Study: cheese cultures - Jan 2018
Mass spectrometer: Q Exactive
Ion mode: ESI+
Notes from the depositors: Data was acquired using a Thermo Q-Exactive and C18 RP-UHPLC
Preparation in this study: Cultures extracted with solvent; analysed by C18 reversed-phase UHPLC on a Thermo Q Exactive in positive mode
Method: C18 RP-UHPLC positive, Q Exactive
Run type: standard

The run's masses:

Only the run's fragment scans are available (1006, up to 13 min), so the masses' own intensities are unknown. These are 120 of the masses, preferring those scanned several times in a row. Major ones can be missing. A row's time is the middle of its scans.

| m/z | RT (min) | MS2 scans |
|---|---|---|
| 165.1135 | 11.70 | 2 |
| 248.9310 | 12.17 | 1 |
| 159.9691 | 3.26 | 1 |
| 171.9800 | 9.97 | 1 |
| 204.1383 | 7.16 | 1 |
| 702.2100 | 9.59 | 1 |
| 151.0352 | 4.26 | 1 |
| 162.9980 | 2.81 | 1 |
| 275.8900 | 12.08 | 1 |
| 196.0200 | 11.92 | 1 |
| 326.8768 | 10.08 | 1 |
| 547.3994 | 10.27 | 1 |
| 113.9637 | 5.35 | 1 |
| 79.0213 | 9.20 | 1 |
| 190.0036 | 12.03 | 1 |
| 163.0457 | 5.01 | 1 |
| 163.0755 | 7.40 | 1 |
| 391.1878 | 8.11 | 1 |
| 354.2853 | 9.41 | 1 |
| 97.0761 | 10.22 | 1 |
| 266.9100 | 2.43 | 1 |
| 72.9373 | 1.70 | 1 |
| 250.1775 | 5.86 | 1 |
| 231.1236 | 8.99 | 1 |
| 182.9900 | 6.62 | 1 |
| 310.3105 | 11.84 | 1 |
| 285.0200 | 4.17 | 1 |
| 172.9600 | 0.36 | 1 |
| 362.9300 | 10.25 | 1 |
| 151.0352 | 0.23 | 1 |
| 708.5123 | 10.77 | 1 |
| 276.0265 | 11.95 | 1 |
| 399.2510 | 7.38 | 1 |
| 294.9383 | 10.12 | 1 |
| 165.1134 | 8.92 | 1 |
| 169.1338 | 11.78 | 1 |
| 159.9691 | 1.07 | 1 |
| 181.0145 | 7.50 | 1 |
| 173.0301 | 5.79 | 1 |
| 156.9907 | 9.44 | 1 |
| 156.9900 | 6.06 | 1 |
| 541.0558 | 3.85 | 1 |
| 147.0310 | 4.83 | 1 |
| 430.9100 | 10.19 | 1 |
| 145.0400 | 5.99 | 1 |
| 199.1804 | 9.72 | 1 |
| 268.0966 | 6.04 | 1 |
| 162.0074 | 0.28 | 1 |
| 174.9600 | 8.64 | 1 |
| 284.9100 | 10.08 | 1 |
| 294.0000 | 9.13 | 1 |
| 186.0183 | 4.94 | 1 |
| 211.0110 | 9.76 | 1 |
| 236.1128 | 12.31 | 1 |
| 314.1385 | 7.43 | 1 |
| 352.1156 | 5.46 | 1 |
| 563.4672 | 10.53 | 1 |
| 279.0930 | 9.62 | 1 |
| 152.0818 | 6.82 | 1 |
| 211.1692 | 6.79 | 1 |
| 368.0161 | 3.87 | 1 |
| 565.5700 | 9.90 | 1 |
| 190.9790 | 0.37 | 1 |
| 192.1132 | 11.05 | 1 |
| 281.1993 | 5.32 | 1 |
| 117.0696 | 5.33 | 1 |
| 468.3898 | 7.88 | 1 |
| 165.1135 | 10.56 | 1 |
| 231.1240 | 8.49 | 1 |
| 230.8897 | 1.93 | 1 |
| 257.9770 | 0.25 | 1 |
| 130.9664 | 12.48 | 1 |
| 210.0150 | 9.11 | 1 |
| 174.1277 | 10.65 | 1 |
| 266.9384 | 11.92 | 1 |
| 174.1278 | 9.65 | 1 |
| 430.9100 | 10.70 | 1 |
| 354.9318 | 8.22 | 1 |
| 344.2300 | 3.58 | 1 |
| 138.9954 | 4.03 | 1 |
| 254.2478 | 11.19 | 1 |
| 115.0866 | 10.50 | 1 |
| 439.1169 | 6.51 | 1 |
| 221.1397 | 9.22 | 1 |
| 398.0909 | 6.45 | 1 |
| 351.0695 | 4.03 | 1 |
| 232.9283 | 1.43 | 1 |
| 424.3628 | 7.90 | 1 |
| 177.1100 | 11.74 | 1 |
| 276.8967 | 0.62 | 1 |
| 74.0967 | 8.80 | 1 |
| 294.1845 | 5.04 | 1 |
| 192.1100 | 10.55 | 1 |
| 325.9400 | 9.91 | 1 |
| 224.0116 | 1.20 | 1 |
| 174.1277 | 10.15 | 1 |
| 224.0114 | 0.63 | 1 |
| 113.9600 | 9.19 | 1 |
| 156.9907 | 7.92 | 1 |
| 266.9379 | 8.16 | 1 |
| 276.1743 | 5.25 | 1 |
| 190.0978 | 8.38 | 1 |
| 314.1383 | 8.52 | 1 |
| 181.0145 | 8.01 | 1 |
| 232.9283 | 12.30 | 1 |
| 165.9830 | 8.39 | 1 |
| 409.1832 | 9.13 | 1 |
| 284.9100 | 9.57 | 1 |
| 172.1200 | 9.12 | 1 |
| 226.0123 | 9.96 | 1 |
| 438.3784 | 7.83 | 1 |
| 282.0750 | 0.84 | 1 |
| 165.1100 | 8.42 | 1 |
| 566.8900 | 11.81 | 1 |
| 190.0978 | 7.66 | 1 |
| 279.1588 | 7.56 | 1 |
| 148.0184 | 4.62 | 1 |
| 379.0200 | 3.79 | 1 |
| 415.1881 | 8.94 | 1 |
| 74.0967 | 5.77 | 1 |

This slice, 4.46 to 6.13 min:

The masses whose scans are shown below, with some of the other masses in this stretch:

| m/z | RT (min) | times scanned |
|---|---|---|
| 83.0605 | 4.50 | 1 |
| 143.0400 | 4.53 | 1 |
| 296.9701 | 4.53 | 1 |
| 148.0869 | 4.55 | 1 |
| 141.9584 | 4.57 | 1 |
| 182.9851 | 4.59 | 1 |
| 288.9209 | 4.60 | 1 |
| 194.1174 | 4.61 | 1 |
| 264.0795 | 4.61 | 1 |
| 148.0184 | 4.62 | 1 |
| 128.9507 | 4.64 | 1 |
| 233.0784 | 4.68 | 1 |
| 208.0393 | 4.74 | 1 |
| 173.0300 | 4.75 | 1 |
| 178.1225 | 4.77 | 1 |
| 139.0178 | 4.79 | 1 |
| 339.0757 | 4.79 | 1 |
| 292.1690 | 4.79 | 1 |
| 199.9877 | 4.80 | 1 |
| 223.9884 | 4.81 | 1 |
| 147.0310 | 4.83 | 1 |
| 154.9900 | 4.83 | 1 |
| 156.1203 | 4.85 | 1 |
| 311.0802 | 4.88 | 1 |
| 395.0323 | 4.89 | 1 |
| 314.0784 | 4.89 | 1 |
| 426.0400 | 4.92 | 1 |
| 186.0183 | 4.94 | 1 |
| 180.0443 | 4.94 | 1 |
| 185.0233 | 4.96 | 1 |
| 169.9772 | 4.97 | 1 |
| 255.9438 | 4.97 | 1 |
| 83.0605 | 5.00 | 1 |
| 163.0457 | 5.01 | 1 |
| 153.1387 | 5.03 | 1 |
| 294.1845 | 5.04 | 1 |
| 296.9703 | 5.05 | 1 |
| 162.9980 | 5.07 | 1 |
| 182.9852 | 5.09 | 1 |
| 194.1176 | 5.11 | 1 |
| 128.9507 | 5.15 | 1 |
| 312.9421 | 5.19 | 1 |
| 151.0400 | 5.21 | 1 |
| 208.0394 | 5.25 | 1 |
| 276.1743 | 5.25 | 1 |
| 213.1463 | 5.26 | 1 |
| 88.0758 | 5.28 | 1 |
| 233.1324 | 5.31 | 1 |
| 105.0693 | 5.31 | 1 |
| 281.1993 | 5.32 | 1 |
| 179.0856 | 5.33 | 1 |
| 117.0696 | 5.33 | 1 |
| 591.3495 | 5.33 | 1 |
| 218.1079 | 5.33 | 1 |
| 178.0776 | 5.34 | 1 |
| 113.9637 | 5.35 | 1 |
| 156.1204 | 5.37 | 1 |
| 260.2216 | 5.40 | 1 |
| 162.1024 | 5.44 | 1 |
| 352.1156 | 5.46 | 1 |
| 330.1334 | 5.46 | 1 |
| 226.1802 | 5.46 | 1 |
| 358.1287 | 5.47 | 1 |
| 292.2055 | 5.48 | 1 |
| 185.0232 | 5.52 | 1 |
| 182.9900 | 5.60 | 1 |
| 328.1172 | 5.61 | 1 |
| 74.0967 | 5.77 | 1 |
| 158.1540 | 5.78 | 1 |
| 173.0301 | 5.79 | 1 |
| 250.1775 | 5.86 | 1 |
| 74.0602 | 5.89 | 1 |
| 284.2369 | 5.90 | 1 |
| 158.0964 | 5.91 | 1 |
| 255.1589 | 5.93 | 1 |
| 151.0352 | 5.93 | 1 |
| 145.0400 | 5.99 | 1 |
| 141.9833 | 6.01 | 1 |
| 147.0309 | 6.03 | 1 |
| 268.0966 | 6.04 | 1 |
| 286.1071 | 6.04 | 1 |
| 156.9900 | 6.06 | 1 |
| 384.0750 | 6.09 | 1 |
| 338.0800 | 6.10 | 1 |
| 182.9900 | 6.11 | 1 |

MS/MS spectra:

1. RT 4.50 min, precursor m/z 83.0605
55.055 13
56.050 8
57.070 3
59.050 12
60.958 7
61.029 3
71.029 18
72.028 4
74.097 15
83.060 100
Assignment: Composition C4H7N2+; not identified further. This scan alone may not settle the call.

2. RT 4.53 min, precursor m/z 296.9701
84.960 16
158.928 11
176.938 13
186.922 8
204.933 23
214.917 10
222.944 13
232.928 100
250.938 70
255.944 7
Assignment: Reads as inorganic or metal-containing ion. (p = 0.80)

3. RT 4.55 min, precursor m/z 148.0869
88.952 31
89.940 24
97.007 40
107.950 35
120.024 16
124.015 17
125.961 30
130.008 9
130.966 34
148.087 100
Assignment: Tentative composition C8H10N3+. This ion alone may not settle the call. Much of the strong signal is not assigned to this ion.

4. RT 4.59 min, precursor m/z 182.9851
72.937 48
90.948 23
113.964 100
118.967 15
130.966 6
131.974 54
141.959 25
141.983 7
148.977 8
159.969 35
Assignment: Reads as inorganic or metal-containing ion. (p = 0.80)

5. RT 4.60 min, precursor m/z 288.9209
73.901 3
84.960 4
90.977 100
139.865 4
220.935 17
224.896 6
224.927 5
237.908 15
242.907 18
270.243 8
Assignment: Reads as inorganic or metal-containing ion. (p = 0.80)

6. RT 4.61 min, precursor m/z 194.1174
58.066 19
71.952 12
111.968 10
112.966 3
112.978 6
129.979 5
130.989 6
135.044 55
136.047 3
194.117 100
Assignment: Ion C11H16NO2+, likely [M]+ of C11H16NO2; structure open. (p = 0.81).
Chance of each structure for C11H16NO2 [M]+:
(4-carboxyphenyl)methyl-trimethylazanium, C[N+](C)(C)Cc1ccc(C(=O)O)cc1 (0.48)
(3-carboxyphenyl)methyl-trimethylazanium, C[N+](C)(C)Cc1cccc(C(=O)O)c1 (0.03)
none of these (0.49)
Fragment ions:
194.117 = precursor
135.044 = C8H7O2+ loss of C3H9N
58.066 = C3H8N+

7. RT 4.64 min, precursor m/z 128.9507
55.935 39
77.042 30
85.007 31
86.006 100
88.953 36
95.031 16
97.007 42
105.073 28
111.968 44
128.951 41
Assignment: Reads as inorganic or metal-containing ion. This scan alone may not settle the call. (p = 0.78)

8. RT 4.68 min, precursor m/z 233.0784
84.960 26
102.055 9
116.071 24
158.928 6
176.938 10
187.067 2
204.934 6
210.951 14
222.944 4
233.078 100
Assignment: Reads as inorganic or metal-containing ion. This scan alone may not settle the call. (p = 0.78)

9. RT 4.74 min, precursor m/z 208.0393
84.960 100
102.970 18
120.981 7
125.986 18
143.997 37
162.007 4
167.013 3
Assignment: Likely calcium adduct ion: CaC7H10N3O2+. (p = 0.80)

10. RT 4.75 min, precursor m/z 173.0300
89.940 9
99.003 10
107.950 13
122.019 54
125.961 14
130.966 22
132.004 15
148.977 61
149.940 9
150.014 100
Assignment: Reads as inorganic or metal-containing ion. (p = 0.80)

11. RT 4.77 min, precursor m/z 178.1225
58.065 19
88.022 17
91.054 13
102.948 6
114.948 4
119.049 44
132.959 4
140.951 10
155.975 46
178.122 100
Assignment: Composition C11H16NO+; not identified further.

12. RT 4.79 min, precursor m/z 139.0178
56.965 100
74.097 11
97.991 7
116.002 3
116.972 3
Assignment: Reads as inorganic or metal-containing ion. (p = 0.80)

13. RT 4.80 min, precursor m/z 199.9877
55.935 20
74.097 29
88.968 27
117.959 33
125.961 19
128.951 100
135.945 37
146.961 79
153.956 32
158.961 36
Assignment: Reads as inorganic or metal-containing ion. (p = 0.80)

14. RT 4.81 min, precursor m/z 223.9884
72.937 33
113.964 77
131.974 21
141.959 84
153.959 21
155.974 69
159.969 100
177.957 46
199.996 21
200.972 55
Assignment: Reads as inorganic or metal-containing ion. (p = 0.80)

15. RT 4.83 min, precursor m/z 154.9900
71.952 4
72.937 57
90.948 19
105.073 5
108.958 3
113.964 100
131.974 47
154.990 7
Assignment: Reads as inorganic or metal-containing ion. (p = 0.80)

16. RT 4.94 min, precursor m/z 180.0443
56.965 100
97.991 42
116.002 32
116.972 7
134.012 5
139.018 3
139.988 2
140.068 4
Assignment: Likely calcium adduct ion: CaC6H10N3O+. (p = 0.94)

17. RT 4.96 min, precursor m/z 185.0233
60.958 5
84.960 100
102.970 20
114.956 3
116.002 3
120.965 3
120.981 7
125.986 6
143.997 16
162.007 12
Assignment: Likely calcium adduct ion: CaC5H9N2O3+. (p = 0.93)

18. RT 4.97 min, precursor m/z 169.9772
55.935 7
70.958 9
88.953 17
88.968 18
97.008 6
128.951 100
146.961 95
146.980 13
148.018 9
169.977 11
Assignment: Reads as inorganic or metal-containing ion. (p = 0.80)

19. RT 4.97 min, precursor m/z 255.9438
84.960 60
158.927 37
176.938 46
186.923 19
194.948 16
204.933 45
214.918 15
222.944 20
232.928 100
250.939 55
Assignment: Reads as inorganic or metal-containing ion. (p = 0.80)

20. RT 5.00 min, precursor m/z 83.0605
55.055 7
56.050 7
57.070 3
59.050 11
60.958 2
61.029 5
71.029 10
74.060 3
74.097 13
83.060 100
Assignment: Tentative composition C4H7N2+.

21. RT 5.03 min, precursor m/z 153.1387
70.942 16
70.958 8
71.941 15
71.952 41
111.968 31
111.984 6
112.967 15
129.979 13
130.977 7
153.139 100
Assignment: Tentative composition C9H17N2+. This ion alone may not settle the call. Much of the strong signal is not assigned to this ion.

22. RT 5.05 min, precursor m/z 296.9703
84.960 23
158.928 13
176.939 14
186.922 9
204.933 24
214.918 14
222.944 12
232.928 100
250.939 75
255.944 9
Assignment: Reads as inorganic or metal-containing ion. (p = 0.80)

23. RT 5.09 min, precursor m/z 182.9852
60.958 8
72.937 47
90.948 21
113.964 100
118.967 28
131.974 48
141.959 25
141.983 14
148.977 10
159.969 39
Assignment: Reads as inorganic or metal-containing ion. (p = 0.80)

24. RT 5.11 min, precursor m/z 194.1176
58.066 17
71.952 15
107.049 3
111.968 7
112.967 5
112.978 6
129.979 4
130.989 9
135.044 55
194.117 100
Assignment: Ion C11H16NO2+, likely [M]+ of C11H16NO2; structure open. (p = 0.81).
Chance of each structure for C11H16NO2 [M]+:
(4-carboxyphenyl)methyl-trimethylazanium, C[N+](C)(C)Cc1ccc(C(=O)O)cc1 (0.48)
(3-carboxyphenyl)methyl-trimethylazanium, C[N+](C)(C)Cc1cccc(C(=O)O)c1 (0.03)
none of these (0.49)
Fragment ions:
194.117 = precursor
135.044 = C8H7O2+ loss of C3H9N
107.049 = C7H7O+ loss of C4H9NO
58.066 = C3H8N+

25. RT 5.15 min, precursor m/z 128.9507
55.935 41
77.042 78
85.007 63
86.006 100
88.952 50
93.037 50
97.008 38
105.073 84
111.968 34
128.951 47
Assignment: Tentative composition C2H3Cl2O2+. This spectrum alone may not be enough to confirm it. Much of the strong signal is not assigned to this ion.

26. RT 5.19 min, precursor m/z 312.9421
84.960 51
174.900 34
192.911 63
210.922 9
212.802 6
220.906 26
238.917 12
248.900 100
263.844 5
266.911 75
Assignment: Reads as inorganic or metal-containing ion. (p = 0.80)

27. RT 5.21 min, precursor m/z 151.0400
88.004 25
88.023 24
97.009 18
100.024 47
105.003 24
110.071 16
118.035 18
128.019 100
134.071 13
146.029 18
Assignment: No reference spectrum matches. No confident formula. Mass differences fit 3 H2O to 97.009.

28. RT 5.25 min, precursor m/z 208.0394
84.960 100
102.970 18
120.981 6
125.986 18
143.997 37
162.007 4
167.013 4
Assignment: Likely calcium adduct ion: CaC7H10N3O2+. (p = 0.80)

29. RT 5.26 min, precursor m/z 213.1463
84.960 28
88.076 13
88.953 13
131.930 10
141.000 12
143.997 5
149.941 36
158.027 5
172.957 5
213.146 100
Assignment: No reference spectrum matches. No confident formula.

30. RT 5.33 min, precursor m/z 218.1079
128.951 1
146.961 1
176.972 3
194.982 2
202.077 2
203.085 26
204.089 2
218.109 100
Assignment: Ion C12H13FN3+, likely [M+H]+ of C12H12FN3; structure open. This scan alone may not settle the call. (p = 0.74).
Fragment ions:
218.109 = precursor
203.085 = C11H10FN3+•
202.077 = C11H9FN3+ loss of CH4

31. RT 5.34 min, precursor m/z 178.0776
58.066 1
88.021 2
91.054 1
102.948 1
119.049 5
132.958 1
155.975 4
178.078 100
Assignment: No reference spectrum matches. No confident formula.

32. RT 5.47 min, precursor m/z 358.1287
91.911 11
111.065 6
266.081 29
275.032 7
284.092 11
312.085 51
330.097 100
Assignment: Ion C19H20NO6+, likely [M+H]+ of C19H19NO6; structure open. (p = 0.86).
Chance of each structure for C19H19NO6 [M+H]+:
CCOC(=O)c1cn2c(cc1=O)-c1cc3c(cc1CC2)OCC(O)CO3 (0.10)
none of these (0.90)
Fragment ions:
330.097 = C17H16NO6+ loss of C2H4
312.085 = C17H14NO5+ loss of C2H6O
284.092 = C16H14NO4+ loss of C3H6O2
266.081 = C16H12NO3+ loss of C3H8O3

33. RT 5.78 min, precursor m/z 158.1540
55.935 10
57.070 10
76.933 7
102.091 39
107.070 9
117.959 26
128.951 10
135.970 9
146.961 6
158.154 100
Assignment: Ion C9H20NO+, likely [M+H]+ of C9H19NO; structure open.

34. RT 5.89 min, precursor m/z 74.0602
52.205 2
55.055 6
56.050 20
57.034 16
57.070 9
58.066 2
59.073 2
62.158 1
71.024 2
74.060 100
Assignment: Tentative composition C3H8NO+. (p = 0.81).
Chance of each structure for C3H7NO [M+H]+:
N-Methylacetamide, CNC(C)=O (0.07)
Propanamide, CCC(N)=O (0.07)
3-methylaziridin-2-ol, CC1NC1O (0.07)
Acetone oxime, CC(C)=NO (0.06)
3-aminoprop-2-en-1-ol, NC=CCO (0.05)
none of these (0.68)
Fragment ions:
74.060 = precursor
57.034 = C3H5O+ loss of NH3
56.050 = C3H6N+ loss of H2O

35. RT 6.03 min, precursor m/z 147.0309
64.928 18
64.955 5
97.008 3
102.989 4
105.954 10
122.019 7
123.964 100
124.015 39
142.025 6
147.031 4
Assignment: Reads as inorganic or metal-containing ion. This scan alone may not settle the call. (p = 0.78)

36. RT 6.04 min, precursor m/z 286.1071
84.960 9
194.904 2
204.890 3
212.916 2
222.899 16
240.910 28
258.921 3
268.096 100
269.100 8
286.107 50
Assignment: Tentative composition C16H16NO4+. This ion alone may not settle the call. (p = 0.84).
Fragment ions:
286.107 = precursor
268.096 = C16H14NO3+ loss of H2O

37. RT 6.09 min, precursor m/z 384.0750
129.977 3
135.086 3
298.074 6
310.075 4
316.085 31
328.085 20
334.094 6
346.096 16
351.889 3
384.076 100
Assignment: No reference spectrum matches. No confident formula. Mass differences fit C2H2O3 to 310.075, C3H2O3 to 298.074.

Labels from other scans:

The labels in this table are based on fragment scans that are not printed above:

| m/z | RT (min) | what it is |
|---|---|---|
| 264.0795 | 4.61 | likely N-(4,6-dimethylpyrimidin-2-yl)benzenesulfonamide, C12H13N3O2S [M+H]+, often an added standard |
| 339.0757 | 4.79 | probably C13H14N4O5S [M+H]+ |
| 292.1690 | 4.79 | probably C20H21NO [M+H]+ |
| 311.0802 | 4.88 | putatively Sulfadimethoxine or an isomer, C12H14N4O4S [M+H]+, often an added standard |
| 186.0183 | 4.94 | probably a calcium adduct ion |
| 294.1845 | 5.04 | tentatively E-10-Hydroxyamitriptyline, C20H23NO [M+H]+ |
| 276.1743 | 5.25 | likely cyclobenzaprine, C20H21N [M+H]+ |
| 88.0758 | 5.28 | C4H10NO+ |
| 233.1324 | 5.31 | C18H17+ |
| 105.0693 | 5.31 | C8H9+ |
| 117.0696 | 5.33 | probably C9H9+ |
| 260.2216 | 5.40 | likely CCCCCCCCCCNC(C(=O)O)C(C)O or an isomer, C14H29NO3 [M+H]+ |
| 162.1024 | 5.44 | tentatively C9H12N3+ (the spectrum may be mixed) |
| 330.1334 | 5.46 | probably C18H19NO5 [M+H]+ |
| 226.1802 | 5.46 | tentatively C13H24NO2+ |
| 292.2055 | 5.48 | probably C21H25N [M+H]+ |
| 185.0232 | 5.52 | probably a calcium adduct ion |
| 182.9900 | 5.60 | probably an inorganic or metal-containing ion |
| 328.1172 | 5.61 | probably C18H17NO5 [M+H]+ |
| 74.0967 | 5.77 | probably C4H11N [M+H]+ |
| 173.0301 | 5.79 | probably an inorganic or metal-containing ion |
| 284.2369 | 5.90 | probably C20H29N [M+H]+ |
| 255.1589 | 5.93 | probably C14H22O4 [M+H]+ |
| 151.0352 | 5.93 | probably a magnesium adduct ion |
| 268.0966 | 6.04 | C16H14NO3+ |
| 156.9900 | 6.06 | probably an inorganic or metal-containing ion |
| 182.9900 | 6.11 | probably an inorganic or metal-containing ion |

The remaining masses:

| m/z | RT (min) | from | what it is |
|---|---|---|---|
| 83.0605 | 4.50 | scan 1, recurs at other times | probably C4H7N2+ (perhaps background, or a peak's tail) |
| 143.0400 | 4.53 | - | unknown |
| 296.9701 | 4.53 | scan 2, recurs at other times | probably an inorganic or metal-containing ion (perhaps background, or a peak's tail) |
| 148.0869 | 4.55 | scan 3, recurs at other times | tentatively C8H10N3+ (the spectrum may be mixed) (perhaps background, or a peak's tail) |
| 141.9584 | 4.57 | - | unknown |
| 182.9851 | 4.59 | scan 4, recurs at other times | probably an inorganic or metal-containing ion (perhaps background, or a peak's tail) |
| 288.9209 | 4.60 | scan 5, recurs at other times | probably an inorganic or metal-containing ion (perhaps background, or a peak's tail) |
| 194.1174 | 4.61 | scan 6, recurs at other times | probably C11H16NO2 [M]+ (perhaps background, or a peak's tail) |
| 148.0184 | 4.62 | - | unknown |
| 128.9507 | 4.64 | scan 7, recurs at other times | probably an inorganic or metal-containing ion (perhaps background, or a peak's tail) |
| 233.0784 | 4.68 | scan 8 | probably an inorganic or metal-containing ion |
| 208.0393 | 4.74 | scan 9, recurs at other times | probably a calcium adduct ion (perhaps background, or a peak's tail) |
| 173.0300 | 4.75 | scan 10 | probably an inorganic or metal-containing ion |
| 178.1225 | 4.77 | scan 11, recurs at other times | probably C11H16NO+ (perhaps background, or a peak's tail) |
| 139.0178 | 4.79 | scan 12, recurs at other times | probably an inorganic or metal-containing ion (perhaps background, or a peak's tail) |
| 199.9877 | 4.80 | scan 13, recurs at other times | probably an inorganic or metal-containing ion (perhaps background, or a peak's tail) |
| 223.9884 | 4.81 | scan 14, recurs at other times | probably an inorganic or metal-containing ion (perhaps background, or a peak's tail) |
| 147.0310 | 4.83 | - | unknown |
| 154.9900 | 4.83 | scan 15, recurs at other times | probably an inorganic or metal-containing ion (perhaps background, or a peak's tail) |
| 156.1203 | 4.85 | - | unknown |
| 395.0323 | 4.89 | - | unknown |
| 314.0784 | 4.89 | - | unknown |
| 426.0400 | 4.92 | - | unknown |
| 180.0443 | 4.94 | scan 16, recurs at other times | probably a calcium adduct ion (perhaps background, or a peak's tail) |
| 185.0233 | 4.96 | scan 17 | probably a calcium adduct ion |
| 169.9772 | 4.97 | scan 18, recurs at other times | probably an inorganic or metal-containing ion (perhaps background, or a peak's tail) |
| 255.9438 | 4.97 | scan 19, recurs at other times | probably an inorganic or metal-containing ion (perhaps background, or a peak's tail) |
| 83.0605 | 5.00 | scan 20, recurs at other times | tentatively C4H7N2+ (perhaps background, or a peak's tail) |
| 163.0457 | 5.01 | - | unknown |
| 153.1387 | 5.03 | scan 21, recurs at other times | tentatively C9H17N2+ (the spectrum may be mixed) (perhaps background, or a peak's tail) |
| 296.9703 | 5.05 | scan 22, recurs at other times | probably an inorganic or metal-containing ion (perhaps background, or a peak's tail) |
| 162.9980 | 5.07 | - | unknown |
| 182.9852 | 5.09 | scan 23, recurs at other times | probably an inorganic or metal-containing ion (perhaps background, or a peak's tail) |
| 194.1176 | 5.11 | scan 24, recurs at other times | probably C11H16NO2 [M]+ (perhaps background, or a peak's tail) |
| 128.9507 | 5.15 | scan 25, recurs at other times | tentatively C2H3Cl2O2+ (the spectrum may be mixed) (perhaps background, or a peak's tail) |
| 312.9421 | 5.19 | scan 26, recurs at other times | probably an inorganic or metal-containing ion (perhaps background, or a peak's tail) |
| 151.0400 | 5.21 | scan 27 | unknown |
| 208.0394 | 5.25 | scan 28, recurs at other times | probably a calcium adduct ion (perhaps background, or a peak's tail) |
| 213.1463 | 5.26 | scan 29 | unknown |
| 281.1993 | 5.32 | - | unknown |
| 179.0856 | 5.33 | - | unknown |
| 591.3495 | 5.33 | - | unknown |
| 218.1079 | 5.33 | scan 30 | probably C12H12FN3 [M+H]+ |
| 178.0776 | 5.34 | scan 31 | unknown |
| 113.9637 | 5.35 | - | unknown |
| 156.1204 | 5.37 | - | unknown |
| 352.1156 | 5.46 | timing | probably [M+Na]+ of the molecule that gives 330.1334 (C18H19NO5) |
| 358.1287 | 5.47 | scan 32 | probably C19H19NO6 [M+H]+ |
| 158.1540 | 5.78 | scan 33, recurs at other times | probably C9H19NO [M+H]+ (perhaps background, or a peak's tail) |
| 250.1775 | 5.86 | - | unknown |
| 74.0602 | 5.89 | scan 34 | tentatively C3H8NO+ |
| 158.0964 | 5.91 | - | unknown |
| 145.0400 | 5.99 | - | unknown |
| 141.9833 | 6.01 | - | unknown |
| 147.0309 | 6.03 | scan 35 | probably an inorganic or metal-containing ion |
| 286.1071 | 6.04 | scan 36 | tentatively C16H16NO4+ |
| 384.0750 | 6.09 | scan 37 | unknown |
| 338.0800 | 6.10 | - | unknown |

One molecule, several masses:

- At 5.46 min, 2 masses probably come from one molecule, C18H19NO5: 330.1334 [M+H]+ and 352.1156 [M+Na]+.